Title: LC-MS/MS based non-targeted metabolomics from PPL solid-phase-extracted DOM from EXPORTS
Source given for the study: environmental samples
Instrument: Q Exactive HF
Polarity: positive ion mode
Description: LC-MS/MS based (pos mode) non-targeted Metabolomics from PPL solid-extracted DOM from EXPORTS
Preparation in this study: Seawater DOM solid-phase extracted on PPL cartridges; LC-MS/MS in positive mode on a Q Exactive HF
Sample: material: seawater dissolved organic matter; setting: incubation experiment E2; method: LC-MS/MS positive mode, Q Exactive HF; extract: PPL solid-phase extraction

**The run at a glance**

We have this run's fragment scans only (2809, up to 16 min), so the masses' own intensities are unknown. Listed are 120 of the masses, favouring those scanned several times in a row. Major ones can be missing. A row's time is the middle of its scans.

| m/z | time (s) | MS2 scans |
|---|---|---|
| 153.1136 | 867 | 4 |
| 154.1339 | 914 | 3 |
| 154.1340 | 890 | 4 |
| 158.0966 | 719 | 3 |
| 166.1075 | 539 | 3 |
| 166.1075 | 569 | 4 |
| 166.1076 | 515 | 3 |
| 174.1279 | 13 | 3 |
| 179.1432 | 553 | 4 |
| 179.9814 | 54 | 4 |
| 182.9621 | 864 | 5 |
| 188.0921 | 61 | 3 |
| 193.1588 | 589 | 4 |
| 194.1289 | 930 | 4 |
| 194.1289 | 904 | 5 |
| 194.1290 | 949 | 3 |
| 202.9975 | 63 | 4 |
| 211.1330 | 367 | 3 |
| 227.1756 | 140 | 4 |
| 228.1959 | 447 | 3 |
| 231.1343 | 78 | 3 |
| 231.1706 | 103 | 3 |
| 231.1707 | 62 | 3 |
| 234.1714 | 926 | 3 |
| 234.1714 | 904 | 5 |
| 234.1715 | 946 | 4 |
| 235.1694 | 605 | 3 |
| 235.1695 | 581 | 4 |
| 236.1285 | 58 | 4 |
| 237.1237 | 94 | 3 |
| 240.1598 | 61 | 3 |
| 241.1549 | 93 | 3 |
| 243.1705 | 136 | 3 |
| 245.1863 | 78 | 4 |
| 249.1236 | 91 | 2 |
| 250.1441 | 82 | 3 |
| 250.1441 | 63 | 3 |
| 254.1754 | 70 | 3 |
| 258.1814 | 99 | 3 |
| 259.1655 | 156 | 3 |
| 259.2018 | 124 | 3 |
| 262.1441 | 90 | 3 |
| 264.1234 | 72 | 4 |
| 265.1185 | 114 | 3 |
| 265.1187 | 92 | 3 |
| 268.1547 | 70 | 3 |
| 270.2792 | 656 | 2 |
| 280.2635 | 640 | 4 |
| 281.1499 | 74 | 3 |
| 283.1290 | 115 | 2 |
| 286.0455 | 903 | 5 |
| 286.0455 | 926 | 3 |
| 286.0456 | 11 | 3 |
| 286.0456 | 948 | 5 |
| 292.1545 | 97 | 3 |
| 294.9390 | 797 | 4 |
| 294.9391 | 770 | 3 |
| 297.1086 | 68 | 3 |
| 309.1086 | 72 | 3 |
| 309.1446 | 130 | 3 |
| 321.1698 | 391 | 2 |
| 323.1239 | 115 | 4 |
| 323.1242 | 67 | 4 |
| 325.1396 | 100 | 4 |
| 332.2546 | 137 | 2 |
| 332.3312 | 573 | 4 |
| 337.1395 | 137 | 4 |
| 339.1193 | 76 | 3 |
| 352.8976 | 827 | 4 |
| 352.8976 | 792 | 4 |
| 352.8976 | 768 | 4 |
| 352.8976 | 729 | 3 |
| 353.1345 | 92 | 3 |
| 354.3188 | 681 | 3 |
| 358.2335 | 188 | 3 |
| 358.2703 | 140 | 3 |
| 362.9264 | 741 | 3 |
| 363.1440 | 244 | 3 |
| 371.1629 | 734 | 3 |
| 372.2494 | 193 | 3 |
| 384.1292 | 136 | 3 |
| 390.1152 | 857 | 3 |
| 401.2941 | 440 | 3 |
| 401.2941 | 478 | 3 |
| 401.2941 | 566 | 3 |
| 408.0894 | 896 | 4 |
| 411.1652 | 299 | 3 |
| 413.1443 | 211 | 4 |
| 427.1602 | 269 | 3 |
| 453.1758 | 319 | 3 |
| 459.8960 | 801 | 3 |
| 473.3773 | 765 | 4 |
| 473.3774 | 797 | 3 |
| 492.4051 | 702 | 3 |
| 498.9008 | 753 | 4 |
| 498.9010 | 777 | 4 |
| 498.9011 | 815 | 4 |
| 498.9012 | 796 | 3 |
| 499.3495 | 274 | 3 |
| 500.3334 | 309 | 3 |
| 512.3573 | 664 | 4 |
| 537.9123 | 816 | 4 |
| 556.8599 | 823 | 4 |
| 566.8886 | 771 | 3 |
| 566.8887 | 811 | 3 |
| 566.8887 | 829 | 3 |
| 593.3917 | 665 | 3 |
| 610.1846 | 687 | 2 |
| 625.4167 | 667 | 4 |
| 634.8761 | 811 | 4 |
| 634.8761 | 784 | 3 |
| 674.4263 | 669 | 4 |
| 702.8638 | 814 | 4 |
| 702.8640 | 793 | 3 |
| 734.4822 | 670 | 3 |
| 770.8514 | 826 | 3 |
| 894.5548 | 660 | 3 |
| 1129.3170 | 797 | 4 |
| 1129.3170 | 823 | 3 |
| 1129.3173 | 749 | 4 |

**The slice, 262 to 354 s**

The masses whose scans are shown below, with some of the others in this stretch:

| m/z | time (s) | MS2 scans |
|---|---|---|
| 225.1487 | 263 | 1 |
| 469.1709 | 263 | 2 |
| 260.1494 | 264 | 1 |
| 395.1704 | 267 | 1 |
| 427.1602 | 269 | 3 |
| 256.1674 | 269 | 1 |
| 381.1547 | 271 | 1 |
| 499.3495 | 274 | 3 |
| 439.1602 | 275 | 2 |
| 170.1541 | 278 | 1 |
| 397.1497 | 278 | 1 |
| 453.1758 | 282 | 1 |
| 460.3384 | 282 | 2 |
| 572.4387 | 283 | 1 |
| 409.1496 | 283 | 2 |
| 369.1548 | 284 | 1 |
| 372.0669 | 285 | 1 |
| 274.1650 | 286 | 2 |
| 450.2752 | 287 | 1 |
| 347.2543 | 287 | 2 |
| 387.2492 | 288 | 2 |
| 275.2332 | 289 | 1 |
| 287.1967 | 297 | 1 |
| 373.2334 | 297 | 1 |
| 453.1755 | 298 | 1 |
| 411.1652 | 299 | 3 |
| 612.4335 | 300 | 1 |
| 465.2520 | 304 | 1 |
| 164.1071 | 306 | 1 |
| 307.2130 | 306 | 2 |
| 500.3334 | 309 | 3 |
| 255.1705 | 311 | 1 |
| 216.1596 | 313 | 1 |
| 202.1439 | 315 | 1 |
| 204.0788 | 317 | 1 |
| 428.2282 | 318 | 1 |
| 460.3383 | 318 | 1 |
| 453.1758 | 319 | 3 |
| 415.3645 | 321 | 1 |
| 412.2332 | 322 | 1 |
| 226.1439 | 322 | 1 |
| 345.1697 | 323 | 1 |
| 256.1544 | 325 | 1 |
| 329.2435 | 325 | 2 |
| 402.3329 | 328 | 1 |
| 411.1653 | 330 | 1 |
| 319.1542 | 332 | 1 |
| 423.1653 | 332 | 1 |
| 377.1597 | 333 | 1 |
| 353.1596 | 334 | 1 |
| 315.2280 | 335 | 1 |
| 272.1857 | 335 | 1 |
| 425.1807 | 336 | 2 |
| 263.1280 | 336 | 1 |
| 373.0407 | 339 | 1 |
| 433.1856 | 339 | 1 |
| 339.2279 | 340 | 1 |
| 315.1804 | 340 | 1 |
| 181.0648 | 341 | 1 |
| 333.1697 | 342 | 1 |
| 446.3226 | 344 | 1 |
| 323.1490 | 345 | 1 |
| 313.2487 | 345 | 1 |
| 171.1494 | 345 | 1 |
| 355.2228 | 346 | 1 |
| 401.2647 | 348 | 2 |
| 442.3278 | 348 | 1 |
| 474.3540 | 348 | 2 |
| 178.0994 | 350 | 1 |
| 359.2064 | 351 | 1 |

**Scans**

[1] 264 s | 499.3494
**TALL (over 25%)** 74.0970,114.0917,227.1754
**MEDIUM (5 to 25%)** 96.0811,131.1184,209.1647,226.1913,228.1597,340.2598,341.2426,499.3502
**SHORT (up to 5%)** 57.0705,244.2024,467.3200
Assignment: C25H47N4O6+; most likely C25H46N4O6 as [M+H]+. No structure assigned. (p = 0.95).
Ranked candidates for C25H46N4O6 [M+H]+: COC(=O)CCCCC(=O)NCCCCCC(=O)NCCCCCC(=O)NCCCCCC(N)=O (in silico) (14%) | other (86%)
Peak assignments: 499.3502 precursor | 340.2598 C18H34N3O3+ (C7H13NO3 lost) | 244.2024 C12H26N3O2+ | 228.1597 C12H22NO3+ | 227.1754 C12H23N2O2+ | 226.1913 C12H24N3O+ | 209.1647 C12H21N2O+ | 131.1184 C6H15N2O+ | 114.0917 C6H12NO+ | 96.0811 C6H10N+ | 74.0970 C4H12N+ | 57.0705 C4H9+

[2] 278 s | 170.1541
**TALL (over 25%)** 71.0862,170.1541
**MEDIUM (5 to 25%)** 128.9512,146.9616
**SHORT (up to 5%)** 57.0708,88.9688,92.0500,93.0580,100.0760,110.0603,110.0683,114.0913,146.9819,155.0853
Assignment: The ion is C10H20NO+. Possibly formed in the source. (p = 1.00).
Peak assignments: 170.1541 precursor | 100.0760 C5H10NO+ (C5H10 lost) | 71.0862 C5H11+ (C5H9NO lost) | 57.0708 C4H9+ (C6H11NO lost)

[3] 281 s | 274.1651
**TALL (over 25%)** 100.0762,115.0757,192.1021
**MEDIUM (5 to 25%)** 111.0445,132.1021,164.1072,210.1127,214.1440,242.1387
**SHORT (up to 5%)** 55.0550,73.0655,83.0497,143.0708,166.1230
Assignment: The ion is C13H24NO5+. (p = 1.00).
Peak assignments: 242.1387 C12H20NO4+ (CH4O lost) | 214.1440 C11H20NO3+ (C2H4O2 lost) | 210.1127 C11H16NO3+ | 192.1021 C11H14NO2+ | 164.1072 C10H14NO+ | 132.1021 C6H14NO2+ (C7H10O3 lost) | 115.0757 C6H11O2+ (C7H13NO3 lost) | 111.0445 C6H7O2+ (C7H17NO3 lost) | 100.0762 C5H10NO+ (C8H14O4 lost) | 55.0550 C4H7+

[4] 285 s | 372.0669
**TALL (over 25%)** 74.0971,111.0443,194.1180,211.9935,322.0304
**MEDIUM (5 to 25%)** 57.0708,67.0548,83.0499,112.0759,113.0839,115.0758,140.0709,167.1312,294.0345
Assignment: Low-mass fragments fit 140.0709 C7H10NO2+, 115.0758 C6H11O2+, 112.0759 C6H10NO+, 111.0443 C6H7O2+, 74.0971 C4H12N+, 67.0548 C5H7+. Tentative formulas, best first: C15H19NO6PS+, score 0.31; C16H19ClNO5S+, score 0.25. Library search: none.

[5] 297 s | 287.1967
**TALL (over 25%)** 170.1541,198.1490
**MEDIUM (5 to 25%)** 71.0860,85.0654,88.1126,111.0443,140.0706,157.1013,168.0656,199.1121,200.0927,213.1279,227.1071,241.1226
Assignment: C14H27N2O4+; most likely C14H26N2O4 as [M+H]+. No structure assigned. (p = 0.80). Likely class: Carboxylic acids and derivatives.
Peak assignments: 200.0927 C9H14NO4+ (C5H13N lost) | 198.1490 C11H20NO2+ (C3H7NO2 lost) | 170.1541 C10H20NO+ (C4H7NO3 lost) | 157.1013 C12H13+ | 140.0706 C7H10NO2+ (C7H17NO2 lost) | 111.0443 C6H7O2+ (C8H20N2O2 lost) | 88.1126 C5H14N+ (C9H13NO4 lost) | 85.0654 C5H9O+ | 71.0860 C5H11+

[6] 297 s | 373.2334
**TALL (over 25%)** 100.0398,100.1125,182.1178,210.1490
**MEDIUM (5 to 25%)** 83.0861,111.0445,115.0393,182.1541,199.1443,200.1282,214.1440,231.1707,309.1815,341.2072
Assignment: Tentatively COC(=O)CCCC(=O)NCCCCCCNC(=O)CCCC(=O)OC or a related isomer (C18H32N2O6, [M+H]+). (p = 0.51).
Peak assignments: 341.2072 C17H29N2O5+ (CH4O lost) | 309.1815 C16H25N2O4+ | 231.1707 C11H23N2O3+ (C7H10O3 lost) | 214.1440 C11H20NO3+ (C7H13NO3 lost) | 210.1490 C12H20NO2+ (C6H13NO4 lost) | 200.1282 C10H18NO3+ (C8H15NO3 lost) | 199.1443 C10H19N2O2+ (C8H14O4 lost) | 182.1541 C11H20NO+ (C7H13NO5 lost) | 182.1178 C10H16NO2+ (C8H17NO4 lost) | 115.0393 C5H7O3+ | 111.0445 C6H7O2+ | 100.1125 C6H14N+ | 100.0398 C4H6NO2+ | 83.0861 C6H11+

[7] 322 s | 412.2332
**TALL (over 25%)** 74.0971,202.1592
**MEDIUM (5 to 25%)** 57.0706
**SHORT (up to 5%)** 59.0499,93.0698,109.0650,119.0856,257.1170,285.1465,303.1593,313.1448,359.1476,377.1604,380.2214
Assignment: Tentative formulas, best first: C21H34NO7+, score 0.76. Under C21H34NO7+: peaks explained: 202.1592 C14H20N+, 57.0706 C4H9+. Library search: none.

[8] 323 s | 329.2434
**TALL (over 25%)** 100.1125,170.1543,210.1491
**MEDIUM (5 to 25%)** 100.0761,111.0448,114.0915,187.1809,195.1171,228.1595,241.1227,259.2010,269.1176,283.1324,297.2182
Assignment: C17H33N2O4+; most likely C17H32N2O4 as [M+H]+. No structure assigned. (p = 0.85).
Peak assignments: 297.2182 C16H29N2O3+ (CH4O lost) | 228.1595 C12H22NO3+ (C5H11NO lost) | 210.1491 C12H20NO2+ (C5H13NO2 lost) | 187.1809 C10H23N2O+ (C7H10O3 lost) | 170.1543 C10H20NO+ (C7H13NO3 lost) | 114.0915 C6H12NO+ | 111.0448 C6H7O2+ | 100.1125 C6H14N+ | 100.0761 C5H10NO+

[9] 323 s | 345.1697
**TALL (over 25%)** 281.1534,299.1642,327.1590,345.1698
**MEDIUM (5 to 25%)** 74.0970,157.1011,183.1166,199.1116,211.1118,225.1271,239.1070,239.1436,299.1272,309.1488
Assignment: C20H25O5+; most likely C20H24O5 as [M+H]+. No structure assigned. (p = 0.71).
Peak assignments: 345.1698 precursor | 309.1488 C20H21O3+ (2 H2O lost) | 299.1642 C19H23O3+ (CH2O2 lost) | 239.1436 C17H19O+ (C3H6O4 lost) | 239.1070 C16H15O2+ (C4H10O3 lost) | 211.1118 C15H15O+ (C5H10O4 lost) | 199.1116 C14H15O+ (C6H10O4 lost) | 183.1166 C14H15+ (C6H10O5 lost) | 157.1011 C12H13+ (C8H12O5 lost)

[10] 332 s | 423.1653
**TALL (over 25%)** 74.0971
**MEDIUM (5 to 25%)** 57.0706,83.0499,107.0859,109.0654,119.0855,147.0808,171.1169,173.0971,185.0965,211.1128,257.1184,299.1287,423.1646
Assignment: Tentative composition C21H27O9+. A better scan would help confirm this. Much of the strong signal is not assigned to this ion.

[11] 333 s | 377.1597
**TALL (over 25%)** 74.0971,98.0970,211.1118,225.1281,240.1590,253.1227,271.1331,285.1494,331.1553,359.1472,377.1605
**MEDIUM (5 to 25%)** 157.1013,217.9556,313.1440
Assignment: C20H25O7+; most likely C20H24O7 as [M+H]+. No structure assigned. (p = 0.82).
Peak assignments: 377.1605 precursor | 331.1553 C19H23O5+ (CH2O2 lost) | 313.1440 C19H21O4+ (CH2O2 + H2O lost) | 285.1494 C18H21O3+ (C2H4O4 lost) | 271.1331 C17H19O3+ (C3H6O4 lost) | 253.1227 C17H17O2+ (C3H8O5 lost) | 225.1281 C16H17O+ (C4H8O6 lost) | 211.1118 C15H15O+ (C5H10O6 lost) | 157.1013 C12H13+

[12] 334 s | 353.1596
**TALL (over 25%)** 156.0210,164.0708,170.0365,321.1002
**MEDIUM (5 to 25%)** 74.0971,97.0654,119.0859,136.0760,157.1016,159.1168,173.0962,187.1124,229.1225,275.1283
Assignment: Tentative composition C18H25O7+. (p = 0.87).
Ranked candidates for C18H24O7 [M+H]+: CC(=O)OC1CC(OC(C)=O)C2(C)CC3=C(O)C(=O)OC3CC(C)C12 (19%) | C=C1C(=O)OC2CC(C)C3C(OC(C)=O)CC(O)C3(OC(C)=O)CC12 (4%) | other (77%)
Peak assignments: 275.1283 C16H19O4+ (C2H6O3 lost) | 229.1225 C15H17O2+ (C3H8O5 lost) | 187.1124 C13H15O+ (C5H10O6 lost) | 173.0962 C12H13O+ (C6H12O6 lost) | 170.0365 C11H6O2+• | 159.1168 C12H15+ (C6H10O7 lost) | 157.1016 C12H13+ (C6H12O7 lost) | 119.0859 C9H11+ | 97.0654 C6H9O+

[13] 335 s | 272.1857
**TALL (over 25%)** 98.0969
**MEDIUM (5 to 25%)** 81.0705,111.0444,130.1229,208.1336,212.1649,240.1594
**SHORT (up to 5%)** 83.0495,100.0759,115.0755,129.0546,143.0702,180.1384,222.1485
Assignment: C14H26NO4+; most likely C14H25NO4 as [M+H]+. No structure assigned. (p = 0.86).
Peak assignments: 240.1594 C13H22NO3+ (CH4O lost) | 212.1649 C12H22NO2+ (C2H4O2 lost) | 208.1336 C12H18NO2+ | 130.1229 C7H16NO+ (C7H10O3 lost) | 115.0755 C6H11O2+ (C8H15NO2 lost) | 111.0444 C6H7O2+ (C8H19NO2 lost) | 98.0969 C6H12N+ (C8H14O4 lost) | 81.0705 C6H9+ (C8H17NO4 lost)

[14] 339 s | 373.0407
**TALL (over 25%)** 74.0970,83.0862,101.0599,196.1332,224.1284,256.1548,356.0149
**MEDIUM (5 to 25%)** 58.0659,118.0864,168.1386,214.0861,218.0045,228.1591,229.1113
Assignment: Mass differences fit NH3 to 356.0149. Low-mass fragments fit 168.1386 C10H18NO+, 118.0864 C5H12NO2+, 101.0599 C5H9O2+, 83.0862 C6H11+, 74.0970 C4H12N+. No formula scored well. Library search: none.

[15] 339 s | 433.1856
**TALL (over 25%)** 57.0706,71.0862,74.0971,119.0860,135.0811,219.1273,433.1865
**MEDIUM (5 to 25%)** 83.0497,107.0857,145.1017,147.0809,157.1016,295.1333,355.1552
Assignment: Tentative composition C23H29O8+. (p = 0.57).
Peak assignments: 433.1865 precursor | 355.1552 C21H23O5+ (C2H6O3 lost) | 295.1333 C19H19O3+ (C4H10O5 lost) | 157.1016 C12H13+ | 147.0809 C10H11O+ | 145.1017 C11H13+ | 135.0811 C9H11O+ | 119.0860 C9H11+ | 107.0857 C8H11+ | 83.0497 C5H7O+ | 71.0862 C5H11+ | 57.0706 C4H9+

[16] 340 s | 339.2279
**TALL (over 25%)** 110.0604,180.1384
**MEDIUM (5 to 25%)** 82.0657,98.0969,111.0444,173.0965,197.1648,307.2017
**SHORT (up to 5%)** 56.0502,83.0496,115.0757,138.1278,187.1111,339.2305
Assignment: C18H31N2O4+; most likely C18H30N2O4 as [M+H]+. No structure assigned. (p = 0.86).
Peak assignments: 339.2305 precursor | 307.2017 C17H27N2O3+ (CH4O lost) | 197.1648 C11H21N2O+ (C7H10O3 lost) | 180.1384 C11H18NO+ (C7H13NO3 lost) | 173.0965 C12H13O+ | 138.1278 C9H16N+ | 115.0757 C6H11O2+ | 111.0444 C6H7O2+ | 110.0604 C6H8NO+ | 98.0969 C6H12N+ | 83.0496 C5H7O+ | 82.0657 C5H8N+

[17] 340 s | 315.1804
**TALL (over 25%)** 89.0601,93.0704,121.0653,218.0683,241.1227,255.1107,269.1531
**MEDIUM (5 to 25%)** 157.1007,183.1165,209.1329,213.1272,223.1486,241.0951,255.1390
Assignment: Tentative composition C16H27O6+. (p = 0.80).
Peak assignments: 213.1272 C15H17O+ | 183.1165 C14H15+ | 157.1007 C12H13+ | 121.0653 C8H9O+ (C8H18O5 lost) | 93.0704 C7H9+ | 89.0601 C4H9O2+

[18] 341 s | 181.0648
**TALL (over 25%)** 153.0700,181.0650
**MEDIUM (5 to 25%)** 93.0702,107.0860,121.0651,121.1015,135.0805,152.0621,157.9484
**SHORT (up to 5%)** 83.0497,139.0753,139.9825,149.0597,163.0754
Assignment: Tentative composition C13H9O+. A better scan would help confirm this. (p = 0.85).
Ranked candidates: Fluorenone, O=C1c2ccccc2-c2ccccc21 as [M+H]+ (16%) | 4-phenylbenzoic-acid, O=C(O)c1ccc(-c2ccccc2)cc1 as [M+H-H2O]+ (3%) | other (81%)
Peak assignments: 181.0650 precursor | 153.0700 C12H9+ (CO lost) | 152.0621 C12H8+•

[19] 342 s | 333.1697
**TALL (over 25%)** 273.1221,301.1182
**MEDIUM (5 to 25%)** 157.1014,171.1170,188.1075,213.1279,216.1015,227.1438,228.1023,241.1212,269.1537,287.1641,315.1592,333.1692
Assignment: The ion is C19H25O5+. Much of the strong signal is not assigned to this ion.

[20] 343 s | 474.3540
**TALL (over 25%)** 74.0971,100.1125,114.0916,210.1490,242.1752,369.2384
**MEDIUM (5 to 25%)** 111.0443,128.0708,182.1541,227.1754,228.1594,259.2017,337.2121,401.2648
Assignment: Tentative composition C24H48N3O6+. A better scan would help confirm this. (p = 0.69).
Peak assignments: 401.2648 C20H37N2O6+ (C4H11N lost) | 259.2017 C13H27N2O3+ | 242.1752 C13H24NO3+ | 228.1594 C12H22NO3+ | 227.1754 C12H23N2O2+ | 210.1490 C12H20NO2+ | 182.1541 C11H20NO+ | 128.0708 C6H10NO2+ | 114.0916 C6H12NO+ | 111.0443 C6H7O2+ | 100.1125 C6H14N+ | 74.0971 C4H12N+

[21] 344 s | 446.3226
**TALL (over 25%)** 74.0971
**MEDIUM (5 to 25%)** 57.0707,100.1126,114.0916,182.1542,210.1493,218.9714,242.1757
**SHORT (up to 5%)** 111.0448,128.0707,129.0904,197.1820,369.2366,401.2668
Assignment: C22H44N3O6+; most likely C22H40N2O6 as [M+NH4]+. No structure assigned. A better scan would help confirm this. (p = 0.72).
Peak assignments: 401.2668 C20H37N2O6+ (C2H7N lost) | 242.1757 C13H24NO3+ | 210.1493 C12H20NO2+ | 182.1542 C11H20NO+ | 114.0916 C6H12NO+ | 100.1126 C6H14N+ | 74.0971 C4H12N+ | 57.0707 C4H9+

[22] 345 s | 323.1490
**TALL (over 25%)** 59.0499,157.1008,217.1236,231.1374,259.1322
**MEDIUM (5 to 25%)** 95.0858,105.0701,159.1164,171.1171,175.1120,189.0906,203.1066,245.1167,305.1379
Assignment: C17H23O6+; most likely C17H22O6 as [M+H]+. No structure assigned. (p = 0.88).
Peak assignments: 217.1236 C14H17O2+ (C3H6O4 lost) | 203.1066 C13H15O2+ (C4H8O4 lost) | 175.1120 C12H15O+ (C5H8O5 lost) | 171.1171 C13H15+ (C4H8O6 lost) | 159.1164 C12H15+ (C5H8O6 lost) | 157.1008 C12H13+ (C5H10O6 lost) | 105.0701 C8H9+ | 95.0858 C7H11+ | 59.0499 C3H7O+

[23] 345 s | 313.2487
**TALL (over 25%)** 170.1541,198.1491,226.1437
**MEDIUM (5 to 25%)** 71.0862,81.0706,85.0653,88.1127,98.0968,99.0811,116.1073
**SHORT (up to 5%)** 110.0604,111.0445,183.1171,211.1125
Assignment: C17H33N2O3+; most likely C17H32N2O3 as [M+H]+. No structure assigned. (p = 0.83).
Ranked candidates for C17H32N2O3 [M+H]+: CCCCCNC(=O)CCCCC(=O)NCCCCCC=O (in silico) (11%) | other (89%)
Peak assignments: 226.1437 C12H20NO3+ (C5H13N lost) | 198.1491 C11H20NO2+ (C6H13NO lost) | 170.1541 C10H20NO+ (C7H13NO2 lost) | 116.1073 C6H14NO+ (C11H19NO2 lost) | 111.0445 C6H7O2+ | 110.0604 C6H8NO+ | 99.0811 C6H11O+ | 98.0968 C6H12N+ | 88.1127 C5H14N+ | 85.0653 C5H9O+ | 81.0706 C6H9+ | 71.0862 C5H11+

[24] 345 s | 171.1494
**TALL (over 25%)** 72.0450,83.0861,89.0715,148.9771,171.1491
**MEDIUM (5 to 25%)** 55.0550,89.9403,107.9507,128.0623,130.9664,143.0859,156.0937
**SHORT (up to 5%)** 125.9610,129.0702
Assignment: [M+H]+ of C9H18N2O; best candidate, uncertain: 3-Cyclohexyl-1,1-dimethylurea, CN(C)C(=O)NC1CCCCC1. (p = 0.55).
Ranked candidates for C9H18N2O [M+H]+: 3-Cyclohexyl-1,1-dimethylurea, CN(C)C(=O)NC1CCCCC1 (55%) | other (45%)
Peak assignments: 171.1491 precursor | 89.0715 C3H9N2O+ (C6H10 lost) | 83.0861 C6H11+ (C3H8N2O lost) | 72.0450 C3H6NO+ (C6H13N lost) | 55.0550 C4H7+ (C5H12N2O lost)

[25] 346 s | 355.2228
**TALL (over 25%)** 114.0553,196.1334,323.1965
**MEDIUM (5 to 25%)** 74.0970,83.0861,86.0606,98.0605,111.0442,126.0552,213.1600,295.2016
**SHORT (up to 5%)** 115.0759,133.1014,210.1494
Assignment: C18H31N2O5+; most likely C18H30N2O5 as [M+H]+. No structure assigned. (p = 0.75).
Peak assignments: 295.2016 C16H27N2O3+ (C2H4O2 lost) | 213.1600 C11H21N2O2+ (C7H10O3 lost) | 210.1494 C12H20NO2+ (C6H11NO3 lost) | 196.1334 C11H18NO2+ (C7H13NO3 lost) | 133.1014 C10H13+ | 126.0552 C6H8NO2+ | 115.0759 C6H11O2+ | 114.0553 C5H8NO2+ | 111.0442 C6H7O2+ | 98.0605 C5H8NO+ | 86.0606 C4H8NO+ | 83.0861 C6H11+ | 74.0970 C4H12N+

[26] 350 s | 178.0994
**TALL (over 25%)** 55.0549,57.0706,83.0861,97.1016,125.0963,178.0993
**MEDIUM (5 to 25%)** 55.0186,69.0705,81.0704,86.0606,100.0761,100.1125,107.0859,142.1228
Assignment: C8H17ClNO+; most likely C8H16ClNO as [M+H]+. No structure assigned. (p = 0.89).
Ranked candidates for C8H16ClNO [M+H]+: 8-chlorooctanamide, NC(=O)CCCCCCCCl (34%) | 3-chlorooctanamide, CCCCCC(Cl)CC(N)=O (6%) | other (60%)
Peak assignments: 178.0993 precursor | 142.1228 C8H16NO+ (HCl lost) | 100.1125 C6H14N+ (C2H3ClO lost) | 100.0761 C5H10NO+ (C3H7Cl lost) | 97.1016 C7H13+ (CH4ClNO lost) | 86.0606 C4H8NO+ (C4H9Cl lost) | 83.0861 C6H11+ (C2H6ClNO lost) | 81.0704 C6H9+ | 69.0705 C5H9+ (C3H8ClNO lost) | 57.0706 C4H9+ (C4H8ClNO lost) | 55.0549 C4H7+ (C4H10ClNO lost) | 55.0186 C3H3O+

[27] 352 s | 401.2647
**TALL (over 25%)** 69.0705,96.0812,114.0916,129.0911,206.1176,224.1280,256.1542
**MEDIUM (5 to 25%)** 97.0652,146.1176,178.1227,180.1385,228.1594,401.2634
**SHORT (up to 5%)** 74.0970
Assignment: [M+H]+ of C20H36N2O6; best candidate, uncertain: COC(=O)CCCCCNC(=O)CCCCC(=O)NCCCCCC(=O)OC. (p = 0.63).
Ranked candidates for C20H36N2O6 [M+H]+: COC(=O)CCCCCNC(=O)CCCCC(=O)NCCCCCC(=O)OC (63%) | other (37%)
Peak assignments: 401.2634 precursor | 256.1542 C13H22NO4+ (C7H15NO2 lost) | 228.1594 C12H22NO3+ (C8H15NO3 lost) | 224.1280 C12H18NO3+ (C8H19NO3 lost) | 206.1176 C12H16NO2+ | 180.1385 C11H18NO+ | 178.1227 C11H16NO+ | 146.1176 C7H16NO2+ | 129.0911 C7H13O2+ | 114.0916 C6H12NO+ | 97.0652 C6H9O+ | 96.0812 C6H10N+ | 74.0970 C4H12N+ | 69.0705 C5H9+

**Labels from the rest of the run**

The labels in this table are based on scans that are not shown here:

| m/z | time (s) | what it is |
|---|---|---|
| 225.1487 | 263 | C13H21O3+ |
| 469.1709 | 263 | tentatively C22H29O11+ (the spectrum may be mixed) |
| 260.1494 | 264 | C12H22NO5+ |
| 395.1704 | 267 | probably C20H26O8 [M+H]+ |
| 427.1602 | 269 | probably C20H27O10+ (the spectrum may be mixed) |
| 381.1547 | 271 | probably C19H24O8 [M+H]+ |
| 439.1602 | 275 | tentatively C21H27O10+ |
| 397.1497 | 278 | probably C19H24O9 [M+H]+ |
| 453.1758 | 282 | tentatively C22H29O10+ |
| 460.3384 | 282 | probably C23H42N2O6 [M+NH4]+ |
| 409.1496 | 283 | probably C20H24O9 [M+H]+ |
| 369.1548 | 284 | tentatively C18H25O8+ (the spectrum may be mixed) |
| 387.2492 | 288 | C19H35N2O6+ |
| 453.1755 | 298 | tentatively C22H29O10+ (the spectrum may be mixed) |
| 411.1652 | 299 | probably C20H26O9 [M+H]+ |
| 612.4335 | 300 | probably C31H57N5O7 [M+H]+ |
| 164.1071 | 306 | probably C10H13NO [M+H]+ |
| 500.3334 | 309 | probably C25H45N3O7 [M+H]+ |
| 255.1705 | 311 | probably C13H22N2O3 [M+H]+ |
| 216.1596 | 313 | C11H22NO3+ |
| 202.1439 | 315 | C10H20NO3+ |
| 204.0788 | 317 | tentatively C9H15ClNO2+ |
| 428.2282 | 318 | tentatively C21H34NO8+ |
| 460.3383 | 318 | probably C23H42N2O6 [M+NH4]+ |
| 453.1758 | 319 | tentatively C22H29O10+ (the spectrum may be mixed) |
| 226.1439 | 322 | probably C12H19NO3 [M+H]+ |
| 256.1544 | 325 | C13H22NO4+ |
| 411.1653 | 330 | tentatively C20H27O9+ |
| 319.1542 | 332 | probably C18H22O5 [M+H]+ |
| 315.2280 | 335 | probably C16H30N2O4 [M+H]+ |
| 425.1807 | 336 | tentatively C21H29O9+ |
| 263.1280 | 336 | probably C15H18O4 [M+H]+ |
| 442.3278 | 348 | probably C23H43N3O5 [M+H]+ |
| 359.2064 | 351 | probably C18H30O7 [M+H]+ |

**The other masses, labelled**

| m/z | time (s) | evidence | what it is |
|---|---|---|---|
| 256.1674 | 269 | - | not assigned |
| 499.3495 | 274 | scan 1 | probably C25H46N4O6 [M+H]+ |
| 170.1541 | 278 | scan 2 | C10H20NO+ |
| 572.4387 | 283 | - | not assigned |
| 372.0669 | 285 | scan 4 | not assigned |
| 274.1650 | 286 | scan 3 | C13H24NO5+ |
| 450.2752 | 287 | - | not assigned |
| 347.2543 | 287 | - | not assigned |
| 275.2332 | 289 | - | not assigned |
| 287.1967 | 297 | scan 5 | probably C14H26N2O4 [M+H]+ |
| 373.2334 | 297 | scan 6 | tentatively COC(=O)CCCC(=O)NCCCCCCNC(=O)CCCC(=O)OC or an isomer, C18H32N2O6 [M+H]+, usually a lab contaminant |
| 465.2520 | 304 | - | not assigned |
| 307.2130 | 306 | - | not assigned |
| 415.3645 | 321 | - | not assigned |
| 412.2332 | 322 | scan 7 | not assigned |
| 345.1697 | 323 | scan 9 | probably C20H24O5 [M+H]+ |
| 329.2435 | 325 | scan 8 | probably C17H32N2O4 [M+H]+ |
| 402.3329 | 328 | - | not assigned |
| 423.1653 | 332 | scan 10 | tentatively C21H27O9+ (the spectrum may be mixed) |
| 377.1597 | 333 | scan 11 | probably C20H24O7 [M+H]+ |
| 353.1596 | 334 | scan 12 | tentatively C18H25O7+ |
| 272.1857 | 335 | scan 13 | probably C14H25NO4 [M+H]+ |
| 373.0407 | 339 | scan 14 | not assigned |
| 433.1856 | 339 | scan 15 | tentatively C23H29O8+ |
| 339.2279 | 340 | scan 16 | probably C18H30N2O4 [M+H]+ |
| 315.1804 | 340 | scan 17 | tentatively C16H27O6+ |
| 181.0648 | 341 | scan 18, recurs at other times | tentatively C13H9O+ (perhaps background, or a peak's tail) |
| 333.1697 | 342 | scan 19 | probably C19H25O5+ (the spectrum may be mixed) |
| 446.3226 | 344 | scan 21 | probably C22H40N2O6 [M+NH4]+ |
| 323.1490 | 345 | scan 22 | probably C17H22O6 [M+H]+ |
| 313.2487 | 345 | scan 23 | probably C17H32N2O3 [M+H]+ |
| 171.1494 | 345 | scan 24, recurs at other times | tentatively 3-Cyclohexyl-1,1-dimethylurea, C9H18N2O [M+H]+ (perhaps background, or a peak's tail) |
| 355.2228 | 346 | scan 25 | probably C18H30N2O5 [M+H]+ |
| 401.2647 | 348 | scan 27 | tentatively COC(=O)CCCCCNC(=O)CCCCC(=O)NCCCCCC(=O)OC, C20H36N2O6 [M+H]+, usually a lab contaminant |
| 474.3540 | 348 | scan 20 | tentatively C24H48N3O6+ |
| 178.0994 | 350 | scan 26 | probably C8H16ClNO [M+H]+ |